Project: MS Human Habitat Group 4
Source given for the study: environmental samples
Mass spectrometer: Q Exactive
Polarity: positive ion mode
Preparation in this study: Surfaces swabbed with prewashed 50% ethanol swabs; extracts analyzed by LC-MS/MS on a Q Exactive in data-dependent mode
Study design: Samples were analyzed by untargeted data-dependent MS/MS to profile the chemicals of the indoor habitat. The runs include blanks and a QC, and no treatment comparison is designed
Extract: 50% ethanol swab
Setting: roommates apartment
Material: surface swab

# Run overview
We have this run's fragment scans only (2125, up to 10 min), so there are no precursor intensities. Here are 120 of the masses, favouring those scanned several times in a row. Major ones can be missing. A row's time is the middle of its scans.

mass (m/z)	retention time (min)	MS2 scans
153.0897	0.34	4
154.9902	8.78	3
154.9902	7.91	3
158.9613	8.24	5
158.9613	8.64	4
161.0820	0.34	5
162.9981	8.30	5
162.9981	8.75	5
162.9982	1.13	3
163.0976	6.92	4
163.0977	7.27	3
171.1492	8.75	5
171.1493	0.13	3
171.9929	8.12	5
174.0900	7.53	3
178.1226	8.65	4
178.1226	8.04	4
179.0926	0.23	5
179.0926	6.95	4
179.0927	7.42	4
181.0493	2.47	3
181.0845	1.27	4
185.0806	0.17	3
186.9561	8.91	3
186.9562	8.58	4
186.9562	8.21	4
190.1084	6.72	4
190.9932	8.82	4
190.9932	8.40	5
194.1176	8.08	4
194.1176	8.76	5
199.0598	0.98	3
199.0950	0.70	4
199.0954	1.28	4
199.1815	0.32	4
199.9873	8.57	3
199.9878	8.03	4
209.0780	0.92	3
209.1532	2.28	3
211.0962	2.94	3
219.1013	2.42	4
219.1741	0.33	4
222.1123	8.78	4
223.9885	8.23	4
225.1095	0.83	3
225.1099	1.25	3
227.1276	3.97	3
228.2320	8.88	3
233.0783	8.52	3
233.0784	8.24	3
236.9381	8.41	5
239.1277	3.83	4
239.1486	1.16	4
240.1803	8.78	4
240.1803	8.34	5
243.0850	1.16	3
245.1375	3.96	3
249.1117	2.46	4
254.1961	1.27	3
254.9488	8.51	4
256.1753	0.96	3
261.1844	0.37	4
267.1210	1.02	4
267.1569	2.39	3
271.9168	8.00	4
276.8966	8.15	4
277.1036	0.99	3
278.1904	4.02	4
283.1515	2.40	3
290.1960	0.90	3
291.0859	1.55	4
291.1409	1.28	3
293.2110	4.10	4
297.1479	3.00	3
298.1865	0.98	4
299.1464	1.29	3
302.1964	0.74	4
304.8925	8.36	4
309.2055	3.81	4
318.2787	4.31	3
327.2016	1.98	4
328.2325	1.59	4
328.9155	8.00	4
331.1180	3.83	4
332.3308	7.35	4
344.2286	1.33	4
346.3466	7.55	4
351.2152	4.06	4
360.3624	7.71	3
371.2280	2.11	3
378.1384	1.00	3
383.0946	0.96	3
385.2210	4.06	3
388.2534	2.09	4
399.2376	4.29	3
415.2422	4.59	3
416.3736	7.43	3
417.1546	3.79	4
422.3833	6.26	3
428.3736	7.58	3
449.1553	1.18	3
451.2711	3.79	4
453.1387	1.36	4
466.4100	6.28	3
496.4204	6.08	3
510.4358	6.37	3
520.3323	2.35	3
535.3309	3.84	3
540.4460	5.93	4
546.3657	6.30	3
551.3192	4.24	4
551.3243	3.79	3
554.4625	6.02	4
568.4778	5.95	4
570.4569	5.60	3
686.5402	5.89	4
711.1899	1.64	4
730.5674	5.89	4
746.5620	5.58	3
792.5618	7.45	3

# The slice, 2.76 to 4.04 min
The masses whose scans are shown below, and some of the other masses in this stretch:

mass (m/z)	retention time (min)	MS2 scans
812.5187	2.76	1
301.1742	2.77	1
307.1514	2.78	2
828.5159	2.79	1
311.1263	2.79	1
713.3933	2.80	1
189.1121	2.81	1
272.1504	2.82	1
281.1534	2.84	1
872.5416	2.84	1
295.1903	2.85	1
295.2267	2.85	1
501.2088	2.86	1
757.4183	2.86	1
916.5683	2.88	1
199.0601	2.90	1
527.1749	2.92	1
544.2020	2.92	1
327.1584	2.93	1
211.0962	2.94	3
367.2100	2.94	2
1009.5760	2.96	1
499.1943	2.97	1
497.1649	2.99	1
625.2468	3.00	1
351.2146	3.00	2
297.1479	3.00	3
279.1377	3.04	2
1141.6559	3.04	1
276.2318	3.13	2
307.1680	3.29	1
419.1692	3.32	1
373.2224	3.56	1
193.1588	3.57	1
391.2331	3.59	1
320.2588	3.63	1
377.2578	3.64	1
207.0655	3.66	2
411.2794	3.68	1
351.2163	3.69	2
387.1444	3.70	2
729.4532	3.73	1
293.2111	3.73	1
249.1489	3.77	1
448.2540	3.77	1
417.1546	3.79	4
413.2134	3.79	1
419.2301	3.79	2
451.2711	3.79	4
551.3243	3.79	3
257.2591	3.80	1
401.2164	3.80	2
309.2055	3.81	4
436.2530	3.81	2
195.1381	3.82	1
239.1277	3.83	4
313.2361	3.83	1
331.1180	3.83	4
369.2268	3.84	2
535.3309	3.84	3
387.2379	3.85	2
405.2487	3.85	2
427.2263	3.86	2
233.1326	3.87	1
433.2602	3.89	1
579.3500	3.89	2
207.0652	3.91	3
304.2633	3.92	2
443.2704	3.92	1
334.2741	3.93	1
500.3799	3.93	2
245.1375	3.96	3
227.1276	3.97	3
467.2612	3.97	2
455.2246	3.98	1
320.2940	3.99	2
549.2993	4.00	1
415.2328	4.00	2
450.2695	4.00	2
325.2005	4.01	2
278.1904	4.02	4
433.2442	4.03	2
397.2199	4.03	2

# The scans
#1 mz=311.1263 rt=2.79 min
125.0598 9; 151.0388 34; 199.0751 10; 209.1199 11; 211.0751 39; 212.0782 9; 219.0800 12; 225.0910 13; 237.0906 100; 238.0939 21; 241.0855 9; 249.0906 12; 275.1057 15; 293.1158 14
Precursor loses H2O to 293.1158, 2 H2O to 275.1057. Formula candidates: C19H19O4+, score 0.69; C11H23N2O6S+, score 0.24. Assuming C19H19O4+: assigned ions: 275.1057 C19H15O2+, 249.0906 C17H13O2+, 241.0855 C15H13O3+, 237.0906 C16H13O2+, 225.0910 C15H13O2+, 219.0800 C16H11O+, 211.0751 C14H11O2+, 199.0751 C13H11O2+, 151.0388 C8H7O3+, 125.0598 C7H9O2+.

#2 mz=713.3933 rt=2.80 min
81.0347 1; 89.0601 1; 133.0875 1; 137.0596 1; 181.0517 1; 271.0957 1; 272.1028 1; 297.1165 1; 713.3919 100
Likely formula C31H62O16 ([M+Na]+, ion C31H62NaO16+). Another ion of the same compound would help confirm this.
Fragment ions: 713.3919 = precursor; 137.0596 = C8H9O2+; 89.0601 = C4H9O2+

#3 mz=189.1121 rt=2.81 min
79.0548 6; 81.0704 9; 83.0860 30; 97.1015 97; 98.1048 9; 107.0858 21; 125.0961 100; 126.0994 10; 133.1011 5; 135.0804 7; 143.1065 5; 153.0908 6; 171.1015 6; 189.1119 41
[M+H]+, C9H16O4, O=C(O)CCCCCCCC(=O)O, Azelaic acid [level 2]. Class: Fatty Acyls.
Fragment ions: 189.1119 = precursor; 171.1015 = C9H15O3+ (loss of H2O); 153.0908 = C9H13O2+ (loss of 2 H2O); 143.1065 = C8H15O2+ (loss of CH2O2); 135.0804 = C9H11O+ (loss of 3 H2O); 125.0961 = C8H13O+ (loss of CH2O2 + H2O); 107.0858 = C8H11+; 97.1015 = C7H13+ (loss of C2H4O4); 83.0860 = C6H11+ (loss of C3H6O4); 81.0704 = C6H9+ (loss of C3H8O4); 79.0548 = C6H7+

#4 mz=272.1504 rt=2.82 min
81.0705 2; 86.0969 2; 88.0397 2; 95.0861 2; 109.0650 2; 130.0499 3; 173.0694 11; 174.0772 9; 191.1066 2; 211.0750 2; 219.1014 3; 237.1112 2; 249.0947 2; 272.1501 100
[M+H]+ of C14H17N5O; best candidate, uncertain: 1,N6-4-Oxo-(2E)-nonenal-adenine, CCCCCC(=O)Cc1cnc2c3[nH]cnc3ncn12.
Fragment ions: 272.1501 = precursor; 211.0750 = C12H9N3O+•; 174.0772 = C8H8N5+ (loss of C6H10O); 173.0694 = C8H7N5+•; 109.0650 = C7H9O+ (loss of C7H9N5); 95.0861 = C7H11+ (loss of C7H7N5O); 86.0969 = C5H12N+ (loss of C9H6N4O); 81.0705 = C6H9+ (loss of C8H9N5O)
Possible structures for C14H17N5O [M+H]+ (probability): 1,N6-4-Oxo-(2E)-nonenal-adenine, CCCCCC(=O)Cc1cnc2c3[nH]cnc3ncn12 (67%); none of these (33%)

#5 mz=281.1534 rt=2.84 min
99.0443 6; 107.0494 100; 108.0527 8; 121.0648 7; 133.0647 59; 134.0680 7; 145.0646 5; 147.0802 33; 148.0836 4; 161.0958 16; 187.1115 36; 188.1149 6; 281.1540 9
Composition C19H21O2+; not identified further.
Fragment ions: 281.1540 = precursor; 187.1115 = C13H15O+ (loss of C6H6O); 161.0958 = C11H13O+ (loss of C8H8O); 147.0802 = C10H11O+ (loss of C9H10O); 145.0646 = C10H9O+ (loss of C9H12O); 133.0647 = C9H9O+ (loss of C10H12O); 121.0648 = C8H9O+ (loss of C11H12O); 107.0494 = C7H7O+ (loss of C12H14O); 99.0443 = C5H7O2+ (loss of C14H14)

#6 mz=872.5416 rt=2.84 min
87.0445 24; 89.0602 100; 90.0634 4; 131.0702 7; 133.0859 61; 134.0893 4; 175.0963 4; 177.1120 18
Likely OCCOCCOCCOCCOCCOCCOCCOCCOCCOCCOCCOCCOCCOCCOCCOCCOCCOCCOCCO (C38H78O20, [M+NH4]+). Class: Organooxygen compounds.
Fragment ions: 177.1120 = C8H17O4+; 131.0702 = C6H11O3+; 89.0602 = C4H9O2+; 87.0445 = C4H7O2+
Possible structures for C38H78O20 [M+NH4]+ (probability): OCCOCCOCCOCCOCCOCCOCCOCCOCCOCCOCCOCCOCCOCCOCCOCCOCCOCCOCCO (73%); none of these (27%)

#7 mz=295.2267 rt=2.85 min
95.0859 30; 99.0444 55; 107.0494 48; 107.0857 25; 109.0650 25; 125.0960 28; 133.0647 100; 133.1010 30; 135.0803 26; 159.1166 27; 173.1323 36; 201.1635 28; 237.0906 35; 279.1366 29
Tentative composition C18H31O3+.
Fragment ions: 201.1635 = C15H21+; 159.1166 = C12H15+; 135.0803 = C9H11O+ (loss of C9H20O2); 133.0647 = C9H9O+; 125.0960 = C8H13O+ (loss of C10H18O2); 109.0650 = C7H9O+ (loss of C11H22O2); 107.0857 = C8H11+ (loss of C10H20O3); 107.0494 = C7H7O+ (loss of C11H24O2); 99.0444 = C5H7O2+ (loss of C13H24O); 95.0859 = C7H11+

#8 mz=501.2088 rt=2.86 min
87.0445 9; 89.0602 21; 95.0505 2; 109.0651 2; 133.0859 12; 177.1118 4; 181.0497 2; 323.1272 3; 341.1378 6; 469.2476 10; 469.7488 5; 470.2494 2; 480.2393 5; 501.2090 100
[M+Na]+ of C25H34O9; a weak lead is OCC1OC(OC(CCc2ccc(O)cc2)CC(O)CCc2ccc(O)cc2)C(O)C(O)C1O or something close to it. Another ion of the same compound would help confirm this.
Fragment ions: 501.2090 = precursor; 323.1272 = C18H20NaO4+ (loss of C7H14O5); 181.0497 = C9H9O4+; 177.1118 = C8H17O4+; 109.0651 = C7H9O+; 89.0602 = C4H9O2+; 87.0445 = C4H7O2+

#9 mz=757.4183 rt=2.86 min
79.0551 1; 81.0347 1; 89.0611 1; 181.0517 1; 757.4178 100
Composition C33H66NaO17+; not identified further. Another ion of the same compound would help confirm this.

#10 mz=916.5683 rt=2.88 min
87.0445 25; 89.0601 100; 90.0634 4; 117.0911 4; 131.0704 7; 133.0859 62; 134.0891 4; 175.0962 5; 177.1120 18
Likely OCCOCCOCCOCCOCCOCCOCCOCCOCCOCCOCCOCCOCCOCCOCCOCCOCCOCCOCCOCCO (C40H82O21, [M+NH4]+). Class: Organooxygen compounds.
Fragment ions: 177.1120 = C8H17O4+; 175.0962 = C8H15O4+; 131.0704 = C6H11O3+; 89.0601 = C4H9O2+; 87.0445 = C4H7O2+
Possible structures for C40H82O21 [M+NH4]+ (probability): OCCOCCOCCOCCOCCOCCOCCOCCOCCOCCOCCOCCOCCOCCOCCOCCOCCOCCOCCOCCO (77%); none of these (23%)

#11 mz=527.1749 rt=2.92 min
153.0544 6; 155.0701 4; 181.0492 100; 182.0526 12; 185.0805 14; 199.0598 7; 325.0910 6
[M+H]+ of C24H30O13; a weak lead is COc1cc(C(=O)OCC2OC(Oc3cc(OC)c(OC)c(OC)c3)C(O)C(O)C2O)cc(OC)c1O or something close to it. Class: Tannins.
Fragment ions: 325.0910 = C15H17O8+; 199.0598 = C9H11O5+; 185.0805 = C9H13O4+; 181.0492 = C9H9O4+; 155.0701 = C8H11O3+; 153.0544 = C8H9O3+
Possible structures for C24H30O13 [M+H]+ (probability): COc1cc(C(=O)OCC2OC(Oc3cc(OC)c(OC)c(OC)c3)C(O)C(O)C2O)cc(OC)c1O (12%); COc1cc(OC)c(OC2OC(COC(=O)c3cc(OC)c(O)c(OC)c3)C(O)C(O)C2O)c(OC)c1 (in silico) (4%); none of these (84%)

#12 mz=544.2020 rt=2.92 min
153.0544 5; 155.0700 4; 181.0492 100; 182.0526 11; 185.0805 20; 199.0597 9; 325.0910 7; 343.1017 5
Comes out with scan 11, and together they fit one molecule, C24H30O13, as [M+H]+ there and [M+NH4]+ here. [M+NH4]+ of C24H30O13; a weak lead is COc1cc(C(=O)OCC2OC(Oc3cc(OC)c(OC)c(OC)c3)C(O)C(O)C2O)cc(OC)c1O or something close to it. Class: Tannins.
Fragment ions: 343.1017 = C15H19O9+; 325.0910 = C15H17O8+; 199.0597 = C9H11O5+; 185.0805 = C9H13O4+; 181.0492 = C9H9O4+; 155.0700 = C8H11O3+; 153.0544 = C8H9O3+
Possible structures for C24H30O13 [M+NH4]+ (probability): COc1cc(C(=O)OCC2OC(Oc3cc(OC)c(OC)c(OC)c3)C(O)C(O)C2O)cc(OC)c1O (38%); none of these (62%)

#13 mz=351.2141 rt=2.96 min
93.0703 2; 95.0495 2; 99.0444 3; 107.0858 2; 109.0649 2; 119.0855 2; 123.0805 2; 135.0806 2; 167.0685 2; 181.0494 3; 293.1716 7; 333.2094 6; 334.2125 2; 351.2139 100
Low-mass fragments fit 135.0806 C9H11O+, 123.0805 C8H11O+, 119.0855 C9H11+, 109.0649 C7H9O+, 107.0858 C8H11+, 99.0444 C5H7O2+, 95.0495 C6H7O+, 93.0703 C7H9+.

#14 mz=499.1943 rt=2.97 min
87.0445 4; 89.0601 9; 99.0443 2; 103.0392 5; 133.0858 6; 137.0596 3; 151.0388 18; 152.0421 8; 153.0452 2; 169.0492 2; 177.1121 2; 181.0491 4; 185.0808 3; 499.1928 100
Likely formula C25H32O9 ([M+Na]+, ion C25H32NaO9+). Another ion of the same compound would help confirm this.
Fragment ions: 499.1928 = precursor; 185.0808 = C9H13O4+; 181.0491 = C9H9O4+; 177.1121 = C8H17O4+; 169.0492 = C8H9O4+; 151.0388 = C8H7O3+; 137.0596 = C8H9O2+; 103.0392 = C4H7O3+; 99.0443 = C5H7O2+; 89.0601 = C4H9O2+; 87.0445 = C4H7O2+

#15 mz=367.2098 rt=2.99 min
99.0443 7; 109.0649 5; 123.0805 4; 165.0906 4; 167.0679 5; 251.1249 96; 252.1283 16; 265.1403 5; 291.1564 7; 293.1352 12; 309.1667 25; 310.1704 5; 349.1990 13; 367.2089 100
Reads as magnesium adduct ion (MgC16H36O5Cl+).

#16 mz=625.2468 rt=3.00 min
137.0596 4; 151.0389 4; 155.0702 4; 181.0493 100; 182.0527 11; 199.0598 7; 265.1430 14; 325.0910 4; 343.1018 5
[M+H]+ of C30H40O14; a weak lead is COc1cc(C(=O)OCC2OC(OC3CC4(C)COC(C)(C3)C4(O)C=CC(C)=CC(=O)O)C(O)C(O)C2O)cc(OC)c1O or something close to it. Class: Tannins.
Fragment ions: 343.1018 = C15H19O9+; 265.1430 = C15H21O4+; 199.0598 = C9H11O5+; 181.0493 = C9H9O4+; 137.0596 = C8H9O2+

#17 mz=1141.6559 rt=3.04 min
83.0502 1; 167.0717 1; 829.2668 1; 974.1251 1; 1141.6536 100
Tentative composition C50H102NaO26+. Another ion of the same compound would help confirm this.

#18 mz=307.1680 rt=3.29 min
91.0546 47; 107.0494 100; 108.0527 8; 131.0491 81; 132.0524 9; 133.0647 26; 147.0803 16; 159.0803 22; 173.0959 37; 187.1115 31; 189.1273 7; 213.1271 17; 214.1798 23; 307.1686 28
Composition C21H23O2+; not identified further. This scan alone may not settle the call.
Fragment ions: 307.1686 = precursor; 213.1271 = C15H17O+ (loss of C6H6O); 189.1273 = C13H17O+ (loss of C8H6O); 187.1115 = C13H15O+ (loss of C8H8O); 173.0959 = C12H13O+ (loss of C9H10O); 159.0803 = C11H11O+ (loss of C10H12O); 147.0803 = C10H11O+ (loss of C11H12O); 133.0647 = C9H9O+ (loss of C12H14O); 131.0491 = C9H7O+ (loss of C12H16O); 107.0494 = C7H7O+; 91.0546 = C7H7+

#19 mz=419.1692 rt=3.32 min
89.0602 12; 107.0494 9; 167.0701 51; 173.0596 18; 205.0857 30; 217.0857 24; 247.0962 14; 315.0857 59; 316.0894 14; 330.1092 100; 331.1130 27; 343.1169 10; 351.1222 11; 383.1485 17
Likely syringaresinol, COc1cc(C2OCC3C(c4cc(OC)c(O)c(OC)c4)OCC23)cc(OC)c1O or a close isomer (C22H26O8, [M+H]+).
Fragment ions: 383.1485 = C22H23O6+ (loss of 2 H2O); 351.1222 = C21H19O5+; 343.1169 = C19H19O6+ (loss of C3H8O2); 330.1092 = C18H18O6+•; 315.0857 = C17H15O6+ (loss of C5H12O2); 247.0962 = C14H15O4+ (loss of C8H12O4); 217.0857 = C13H13O3+; 205.0857 = C12H13O3+; 173.0596 = C11H9O2+; 167.0701 = C9H11O3+; 107.0494 = C7H7O+; 89.0602 = C4H9O2+
Possible structures for C22H26O8 [M+H]+ (probability): syringaresinol, COc1cc(C2OCC3C(c4cc(OC)c(O)c(OC)c4)OCC23)cc(OC)c1O (33%); none of these (67%)

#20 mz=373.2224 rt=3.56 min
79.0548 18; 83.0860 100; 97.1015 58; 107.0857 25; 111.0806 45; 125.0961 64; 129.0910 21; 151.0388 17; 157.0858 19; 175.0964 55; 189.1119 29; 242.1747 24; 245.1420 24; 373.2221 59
Tentative composition C19H33O7+. This scan alone may not settle the call.
Fragment ions: 373.2221 = precursor; 189.1119 = C9H17O4+ (loss of C10H16O3); 175.0964 = C8H15O4+ (loss of C11H18O3); 157.0858 = C8H13O3+; 151.0388 = C8H7O3+; 129.0910 = C7H13O2+; 125.0961 = C8H13O+; 111.0806 = C7H11O+; 107.0857 = C8H11+; 97.1015 = C7H13+; 83.0860 = C6H11+; 79.0548 = C6H7+

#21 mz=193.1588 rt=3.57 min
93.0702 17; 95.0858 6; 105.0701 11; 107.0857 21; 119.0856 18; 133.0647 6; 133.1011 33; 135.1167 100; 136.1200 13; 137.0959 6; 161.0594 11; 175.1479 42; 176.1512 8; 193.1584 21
Likely formula C13H20O ([M+H]+, ion C13H21O+).
Fragment ions: 193.1584 = precursor; 175.1479 = C13H19+ (loss of H2O); 137.0959 = C9H13O+ (loss of C4H8); 135.1167 = C10H15+ (loss of C3H6O); 119.0856 = C9H11+ (loss of C4H10O); 107.0857 = C8H11+ (loss of C5H10O); 105.0701 = C8H9+ (loss of C5H12O); 95.0858 = C7H11+ (loss of C6H10O); 93.0702 = C7H9+ (loss of C6H12O)
Possible structures for C13H20O [M+H]+ (probability): Ionone, CC(=O)C=CC1C(C)=CCCC1(C)C (8%); 1-(3-methyl-6-prop-1-en-2-ylcyclohex-2-en-1-yl)propan-2-one, C=C(C)C1CCC(C)=CC1CC(C)=O (5%); pseudoionone, CC(=O)C=CC=C(C)CCC=C(C)C (4%); none of these (83%)

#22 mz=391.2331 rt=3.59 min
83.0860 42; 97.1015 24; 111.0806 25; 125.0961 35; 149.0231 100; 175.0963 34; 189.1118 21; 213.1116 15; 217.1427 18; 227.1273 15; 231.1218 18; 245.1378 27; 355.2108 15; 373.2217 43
Tentative composition C19H35O8+.
Fragment ions: 373.2217 = C19H33O7+ (loss of H2O); 355.2108 = C19H31O6+ (loss of 2 H2O); 245.1378 = C12H21O5+ (loss of C7H14O3); 231.1218 = C11H19O5+ (loss of C8H16O3); 227.1273 = C12H19O4+ (loss of C7H16O4); 217.1427 = C11H21O4+ (loss of C8H14O4); 213.1116 = C11H17O4+ (loss of C8H18O4); 189.1118 = C9H17O4+; 175.0963 = C8H15O4+; 149.0231 = C8H5O3+; 125.0961 = C8H13O+; 111.0806 = C7H11O+; 97.1015 = C7H13+; 83.0860 = C6H11+

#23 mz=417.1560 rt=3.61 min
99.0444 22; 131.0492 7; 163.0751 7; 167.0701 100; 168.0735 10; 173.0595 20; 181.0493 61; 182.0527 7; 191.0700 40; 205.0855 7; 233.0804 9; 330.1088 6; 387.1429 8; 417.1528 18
Composition C22H25O8+; not identified further.
Fragment ions: 417.1528 = precursor; 387.1429 = C21H23O7+ (loss of CH2O); 233.0804 = C13H13O4+ (loss of C9H12O4); 205.0855 = C12H13O3+; 191.0700 = C11H11O3+; 181.0493 = C9H9O4+; 173.0595 = C11H9O2+; 167.0701 = C9H11O3+; 163.0751 = C10H11O2+; 131.0492 = C9H7O+; 99.0444 = C5H7O2+

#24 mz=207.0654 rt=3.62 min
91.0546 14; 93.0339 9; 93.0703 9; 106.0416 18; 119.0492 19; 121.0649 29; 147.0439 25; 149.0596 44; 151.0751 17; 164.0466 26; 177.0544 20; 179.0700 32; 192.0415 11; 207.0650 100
Composition C11H11O4+; not identified further.
Fragment ions: 207.0650 = precursor; 192.0415 = C10H8O4+•; 179.0700 = C10H11O3+ (loss of CO); 177.0544 = C10H9O3+ (loss of CH2O); 164.0466 = C9H8O3+•; 151.0751 = C9H11O2+ (loss of C2O2); 149.0596 = C9H9O2+ (loss of C2H2O2); 147.0439 = C9H7O2+ (loss of C2H4O2); 121.0649 = C8H9O+ (loss of C3H2O3); 119.0492 = C8H7O+ (loss of C3H4O3); 106.0416 = C7H6O+•; 93.0703 = C7H9+ (loss of C4H2O4); 93.0339 = C6H5O+ (loss of C5H6O3); 91.0546 = C7H7+ (loss of C4H4O4)

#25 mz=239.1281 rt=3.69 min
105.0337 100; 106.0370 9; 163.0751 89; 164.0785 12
Likely formula C13H18O4 ([M+H]+, ion C13H19O4+). Class: Benzene and substituted derivatives.
Fragment ions: 163.0751 = C10H11O2+ (loss of C3H8O2); 105.0337 = C7H5O+ (loss of C6H14O3)

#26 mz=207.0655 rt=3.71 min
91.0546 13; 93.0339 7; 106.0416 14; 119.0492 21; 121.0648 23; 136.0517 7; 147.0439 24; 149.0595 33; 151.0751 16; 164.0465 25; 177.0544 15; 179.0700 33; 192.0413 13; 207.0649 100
Composition C11H11O4+; not identified further.
Fragment ions: 207.0649 = precursor; 192.0413 = C10H8O4+•; 179.0700 = C10H11O3+ (loss of CO); 177.0544 = C10H9O3+ (loss of CH2O); 164.0465 = C9H8O3+•; 151.0751 = C9H11O2+ (loss of C2O2); 149.0595 = C9H9O2+ (loss of C2H2O2); 147.0439 = C9H7O2+ (loss of C2H4O2); 136.0517 = C8H8O2+•; 121.0648 = C8H9O+ (loss of C3H2O3); 119.0492 = C8H7O+ (loss of C3H4O3); 106.0416 = C7H6O+•; 93.0339 = C6H5O+ (loss of C5H6O3); 91.0546 = C7H7+ (loss of C4H4O4)
Possible structures (probability): 4-(hydroxymethyl)-5,7-dimethoxy-3H-2-benzofuran-1-one, COc1cc(OC)c2c(c1CO)COC2=O as [M+H-H2O]+ (7%); 5,7-dimethoxy-1-benzofuran-2-carbaldehyde, COc1cc(OC)c2oc(C=O)cc2c1 as [M+H]+ (4%); none of these (89%)

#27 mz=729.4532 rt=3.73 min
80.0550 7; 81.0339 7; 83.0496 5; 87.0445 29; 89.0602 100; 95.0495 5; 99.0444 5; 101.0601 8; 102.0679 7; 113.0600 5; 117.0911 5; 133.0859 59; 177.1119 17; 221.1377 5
Low-mass fragments fit 113.0600 C6H9O2+, 101.0601 C5H9O2+, 89.0602 C4H9O2+, 87.0445 C4H7O2+, 83.0496 C5H7O+, 81.0339 C5H5O+. Formula candidates: C37H65N2O12+, score 0.20.

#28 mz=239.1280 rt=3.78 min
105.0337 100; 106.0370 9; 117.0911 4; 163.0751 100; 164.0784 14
Likely formula C13H18O4 ([M+H]+, ion C13H19O4+). Class: Benzene and substituted derivatives.
Fragment ions: 163.0751 = C10H11O2+ (loss of C3H8O2); 117.0911 = C6H13O2+ (loss of C7H6O2); 105.0337 = C7H5O+ (loss of C6H14O3)

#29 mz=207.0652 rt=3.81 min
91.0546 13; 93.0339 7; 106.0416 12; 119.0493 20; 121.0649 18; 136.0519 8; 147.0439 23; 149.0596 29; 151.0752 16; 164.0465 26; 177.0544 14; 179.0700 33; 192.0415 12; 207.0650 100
Composition C11H11O4+; not identified further.
Fragment ions: 207.0650 = precursor; 192.0415 = C10H8O4+•; 179.0700 = C10H11O3+ (loss of CO); 177.0544 = C10H9O3+ (loss of CH2O); 164.0465 = C9H8O3+•; 151.0752 = C9H11O2+ (loss of C2O2); 149.0596 = C9H9O2+ (loss of C2H2O2); 147.0439 = C9H7O2+ (loss of C2H4O2); 136.0519 = C8H8O2+•; 121.0649 = C8H9O+ (loss of C3H2O3); 119.0493 = C8H7O+ (loss of C3H4O3); 106.0416 = C7H6O+•; 93.0339 = C6H5O+ (loss of C5H6O3); 91.0546 = C7H7+ (loss of C4H4O4)
Possible structures (probability): 4-(hydroxymethyl)-5,7-dimethoxy-3H-2-benzofuran-1-one, COc1cc(OC)c2c(c1CO)COC2=O as [M+H-H2O]+ (7%); 5,7-dimethoxy-1-benzofuran-2-carbaldehyde, COc1cc(OC)c2oc(C=O)cc2c1 as [M+H]+ (4%); none of these (89%)

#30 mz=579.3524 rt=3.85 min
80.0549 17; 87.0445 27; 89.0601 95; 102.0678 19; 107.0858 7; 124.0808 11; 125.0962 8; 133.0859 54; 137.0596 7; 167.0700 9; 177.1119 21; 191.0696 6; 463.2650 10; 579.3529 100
Formula only (level 4): ion C32H51O9+; adduct uncertain.
Fragment ions: 579.3529 = precursor; 191.0696 = C11H11O3+; 167.0700 = C9H11O3+; 137.0596 = C8H9O2+; 125.0962 = C8H13O+; 107.0858 = C8H11+; 87.0445 = C4H7O2+

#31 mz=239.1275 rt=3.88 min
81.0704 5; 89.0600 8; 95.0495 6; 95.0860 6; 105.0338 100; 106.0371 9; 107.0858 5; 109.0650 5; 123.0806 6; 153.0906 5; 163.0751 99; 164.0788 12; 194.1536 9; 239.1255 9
Likely formula C13H18O4 ([M+H]+, ion C13H19O4+). Class: Benzene and substituted derivatives.
Fragment ions: 239.1255 = precursor; 163.0751 = C10H11O2+ (loss of C3H8O2); 153.0906 = C9H13O2+ (loss of C4H6O2); 123.0806 = C8H11O+ (loss of C5H8O3); 109.0650 = C7H9O+ (loss of C6H10O3); 107.0858 = C8H11+ (loss of C5H8O4); 105.0338 = C7H5O+ (loss of C6H14O3); 95.0860 = C7H11+ (loss of C6H8O4); 95.0495 = C6H7O+ (loss of C7H12O3); 89.0600 = C4H9O2+ (loss of C9H10O2); 81.0704 = C6H9+ (loss of C7H10O4)

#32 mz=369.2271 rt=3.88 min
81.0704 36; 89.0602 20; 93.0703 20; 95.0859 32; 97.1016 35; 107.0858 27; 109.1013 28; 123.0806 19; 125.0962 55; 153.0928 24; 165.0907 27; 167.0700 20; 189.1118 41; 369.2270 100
Composition C20H33O6+; not identified further.
Fragment ions: 369.2270 = precursor; 189.1118 = C9H17O4+ (loss of C11H16O2); 167.0700 = C9H11O3+; 165.0907 = C10H13O2+; 125.0962 = C8H13O+; 123.0806 = C8H11O+; 109.1013 = C8H13+; 107.0858 = C8H11+; 97.1016 = C7H13+; 95.0859 = C7H11+; 93.0703 = C7H9+; 89.0602 = C4H9O2+; 81.0704 = C6H9+

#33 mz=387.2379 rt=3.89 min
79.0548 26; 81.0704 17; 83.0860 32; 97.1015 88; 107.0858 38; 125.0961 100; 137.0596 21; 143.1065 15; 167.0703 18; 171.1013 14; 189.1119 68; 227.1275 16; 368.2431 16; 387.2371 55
Composition C20H35O7+; not identified further.
Fragment ions: 387.2371 = precursor; 227.1275 = C12H19O4+ (loss of C8H16O3); 189.1119 = C9H17O4+ (loss of C11H18O3); 171.1013 = C9H15O3+; 167.0703 = C9H11O3+; 143.1065 = C8H15O2+; 137.0596 = C8H9O2+; 125.0961 = C8H13O+; 107.0858 = C8H11+; 97.1015 = C7H13+; 83.0860 = C6H11+; 81.0704 = C6H9+; 79.0548 = C6H7+

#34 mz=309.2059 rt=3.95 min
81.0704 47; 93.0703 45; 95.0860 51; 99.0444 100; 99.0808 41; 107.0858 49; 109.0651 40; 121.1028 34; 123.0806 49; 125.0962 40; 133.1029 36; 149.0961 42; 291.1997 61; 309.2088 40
Composition C18H29O4+; not identified further.
Fragment ions: 309.2088 = precursor; 149.0961 = C10H13O+ (loss of C8H16O3); 125.0962 = C8H13O+ (loss of C10H16O3); 123.0806 = C8H11O+ (loss of C10H18O3); 109.0651 = C7H9O+; 107.0858 = C8H11+; 99.0808 = C6H11O+; 99.0444 = C5H7O2+; 95.0860 = C7H11+; 93.0703 = C7H9+; 81.0704 = C6H9+

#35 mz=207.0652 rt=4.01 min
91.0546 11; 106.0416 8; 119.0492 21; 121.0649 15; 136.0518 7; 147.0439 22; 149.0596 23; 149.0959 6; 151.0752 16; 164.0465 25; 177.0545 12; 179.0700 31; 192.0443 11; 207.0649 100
Composition C11H11O4+; not identified further.
Fragment ions: 207.0649 = precursor; 179.0700 = C10H11O3+ (loss of CO); 177.0545 = C10H9O3+ (loss of CH2O); 164.0465 = C9H8O3+•; 151.0752 = C9H11O2+ (loss of C2O2); 149.0596 = C9H9O2+ (loss of C2H2O2); 147.0439 = C9H7O2+ (loss of C2H4O2); 136.0518 = C8H8O2+•; 121.0649 = C8H9O+ (loss of C3H2O3); 119.0492 = C8H7O+ (loss of C3H4O3); 106.0416 = C7H6O+•; 91.0546 = C7H7+ (loss of C4H4O4)

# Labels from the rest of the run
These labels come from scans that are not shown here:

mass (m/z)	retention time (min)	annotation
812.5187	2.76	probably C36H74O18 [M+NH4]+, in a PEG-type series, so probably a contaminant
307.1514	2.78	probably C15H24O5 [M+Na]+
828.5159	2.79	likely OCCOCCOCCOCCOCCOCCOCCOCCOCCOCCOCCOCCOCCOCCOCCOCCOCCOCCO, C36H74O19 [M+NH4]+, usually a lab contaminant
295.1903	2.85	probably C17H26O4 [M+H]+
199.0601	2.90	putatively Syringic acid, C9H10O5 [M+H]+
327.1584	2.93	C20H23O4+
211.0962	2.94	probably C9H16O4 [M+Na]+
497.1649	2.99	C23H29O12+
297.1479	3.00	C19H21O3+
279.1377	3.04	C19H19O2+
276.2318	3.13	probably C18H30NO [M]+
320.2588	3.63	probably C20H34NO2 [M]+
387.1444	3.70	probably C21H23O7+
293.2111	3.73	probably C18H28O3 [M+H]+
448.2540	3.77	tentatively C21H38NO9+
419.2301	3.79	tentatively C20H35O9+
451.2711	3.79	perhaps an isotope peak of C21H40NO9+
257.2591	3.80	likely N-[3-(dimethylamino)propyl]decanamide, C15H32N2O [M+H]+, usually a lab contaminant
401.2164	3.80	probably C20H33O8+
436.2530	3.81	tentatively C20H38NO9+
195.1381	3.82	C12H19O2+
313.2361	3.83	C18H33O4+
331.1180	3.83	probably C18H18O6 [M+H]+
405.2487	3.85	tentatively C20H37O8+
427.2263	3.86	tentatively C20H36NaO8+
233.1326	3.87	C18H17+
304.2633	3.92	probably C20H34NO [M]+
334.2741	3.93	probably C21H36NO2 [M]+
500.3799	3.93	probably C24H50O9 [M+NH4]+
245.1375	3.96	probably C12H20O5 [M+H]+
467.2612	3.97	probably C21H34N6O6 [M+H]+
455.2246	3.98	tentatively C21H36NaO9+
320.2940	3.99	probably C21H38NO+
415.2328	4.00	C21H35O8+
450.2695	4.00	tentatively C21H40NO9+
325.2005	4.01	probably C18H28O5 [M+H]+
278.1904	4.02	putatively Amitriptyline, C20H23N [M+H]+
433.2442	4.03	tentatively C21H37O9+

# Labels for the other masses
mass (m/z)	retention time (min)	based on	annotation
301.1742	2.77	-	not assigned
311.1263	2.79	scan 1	not assigned
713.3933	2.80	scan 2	probably C31H62O16 [M+Na]+
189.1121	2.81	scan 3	putatively Azelaic acid, C9H16O4 [M+H]+
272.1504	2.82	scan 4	tentatively 1,N6-4-Oxo-(2E)-nonenal-adenine, C14H17N5O [M+H]+
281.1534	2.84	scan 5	C19H21O2+
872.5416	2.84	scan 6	likely OCCOCCOCCOCCOCCOCCOCCOCCOCCOCCOCCOCCOCCOCCOCCOCCOCCOCCOCCO, C38H78O20 [M+NH4]+, usually a lab contaminant
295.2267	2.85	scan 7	tentatively C18H31O3+
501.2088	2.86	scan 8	tentatively OCC1OC(OC(CCc2ccc(O)cc2)CC(O)CCc2ccc(O)cc2)C(O)C(O)C1O or an isomer, C25H34O9 [M+Na]+
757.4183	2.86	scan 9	probably C33H66NaO17+
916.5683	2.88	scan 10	likely OCCOCCOCCOCCOCCOCCOCCOCCOCCOCCOCCOCCOCCOCCOCCOCCOCCOCCOCCOCCO, C40H82O21 [M+NH4]+, usually a lab contaminant
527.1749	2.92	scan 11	tentatively COc1cc(C(=O)OCC2OC(Oc3cc(OC)c(OC)c(OC)c3)C(O)C(O)C2O)cc(OC)c1O or an isomer, C24H30O13 [M+H]+
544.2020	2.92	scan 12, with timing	probably [M+NH4]+ of the molecule that gives 527.1749 (C24H30O13)
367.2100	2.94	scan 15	probably a magnesium adduct ion
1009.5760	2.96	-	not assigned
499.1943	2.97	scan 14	probably C25H32O9 [M+Na]+
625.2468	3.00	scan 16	tentatively COc1cc(C(=O)OCC2OC(OC3CC4(C)COC(C)(C3)C4(O)C=CC(C)=CC(=O)O)C(O)C(O)C2O)cc(OC)c1O or an isomer, C30H40O14 [M+H]+
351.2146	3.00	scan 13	not assigned
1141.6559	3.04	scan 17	tentatively C50H102NaO26+
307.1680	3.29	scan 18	probably C21H23O2+
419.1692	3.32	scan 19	likely syringaresinol or an isomer, C22H26O8 [M+H]+
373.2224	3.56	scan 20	tentatively C19H33O7+
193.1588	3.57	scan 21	probably C13H20O [M+H]+
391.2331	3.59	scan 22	tentatively C19H35O8+
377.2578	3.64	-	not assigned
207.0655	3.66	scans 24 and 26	C11H11O4+
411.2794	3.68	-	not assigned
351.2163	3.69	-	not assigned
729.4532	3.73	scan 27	not assigned
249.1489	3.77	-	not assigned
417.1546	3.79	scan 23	C22H25O8+
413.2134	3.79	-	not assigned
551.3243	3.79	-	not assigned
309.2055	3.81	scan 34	C18H29O4+
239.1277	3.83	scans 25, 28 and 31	probably C13H18O4 [M+H]+
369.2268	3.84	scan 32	C20H33O6+
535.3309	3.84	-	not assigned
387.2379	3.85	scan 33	C20H35O7+
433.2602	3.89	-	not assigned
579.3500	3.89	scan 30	C32H51O9+
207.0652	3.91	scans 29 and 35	C11H11O4+
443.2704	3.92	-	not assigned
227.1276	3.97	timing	probably [M+H-H2O]+ of the molecule that gives 245.1375 (C12H20O5)
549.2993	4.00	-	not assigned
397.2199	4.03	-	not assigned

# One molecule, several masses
- At 2.92 min, 2 masses probably come from one molecule, tentatively COc1cc(C(=O)OCC2OC(Oc3cc(OC)c(OC)c(OC)c3)C(O)C(O)C2O)cc(OC)c1O or an isomer (C24H30O13): 527.1749 [M+H]+ and 544.2020 [M+NH4]+.
- At 3.96 min, 2 masses probably come from one molecule, C12H20O5: 245.1375 [M+H]+ and 227.1276 [M+H-H2O]+.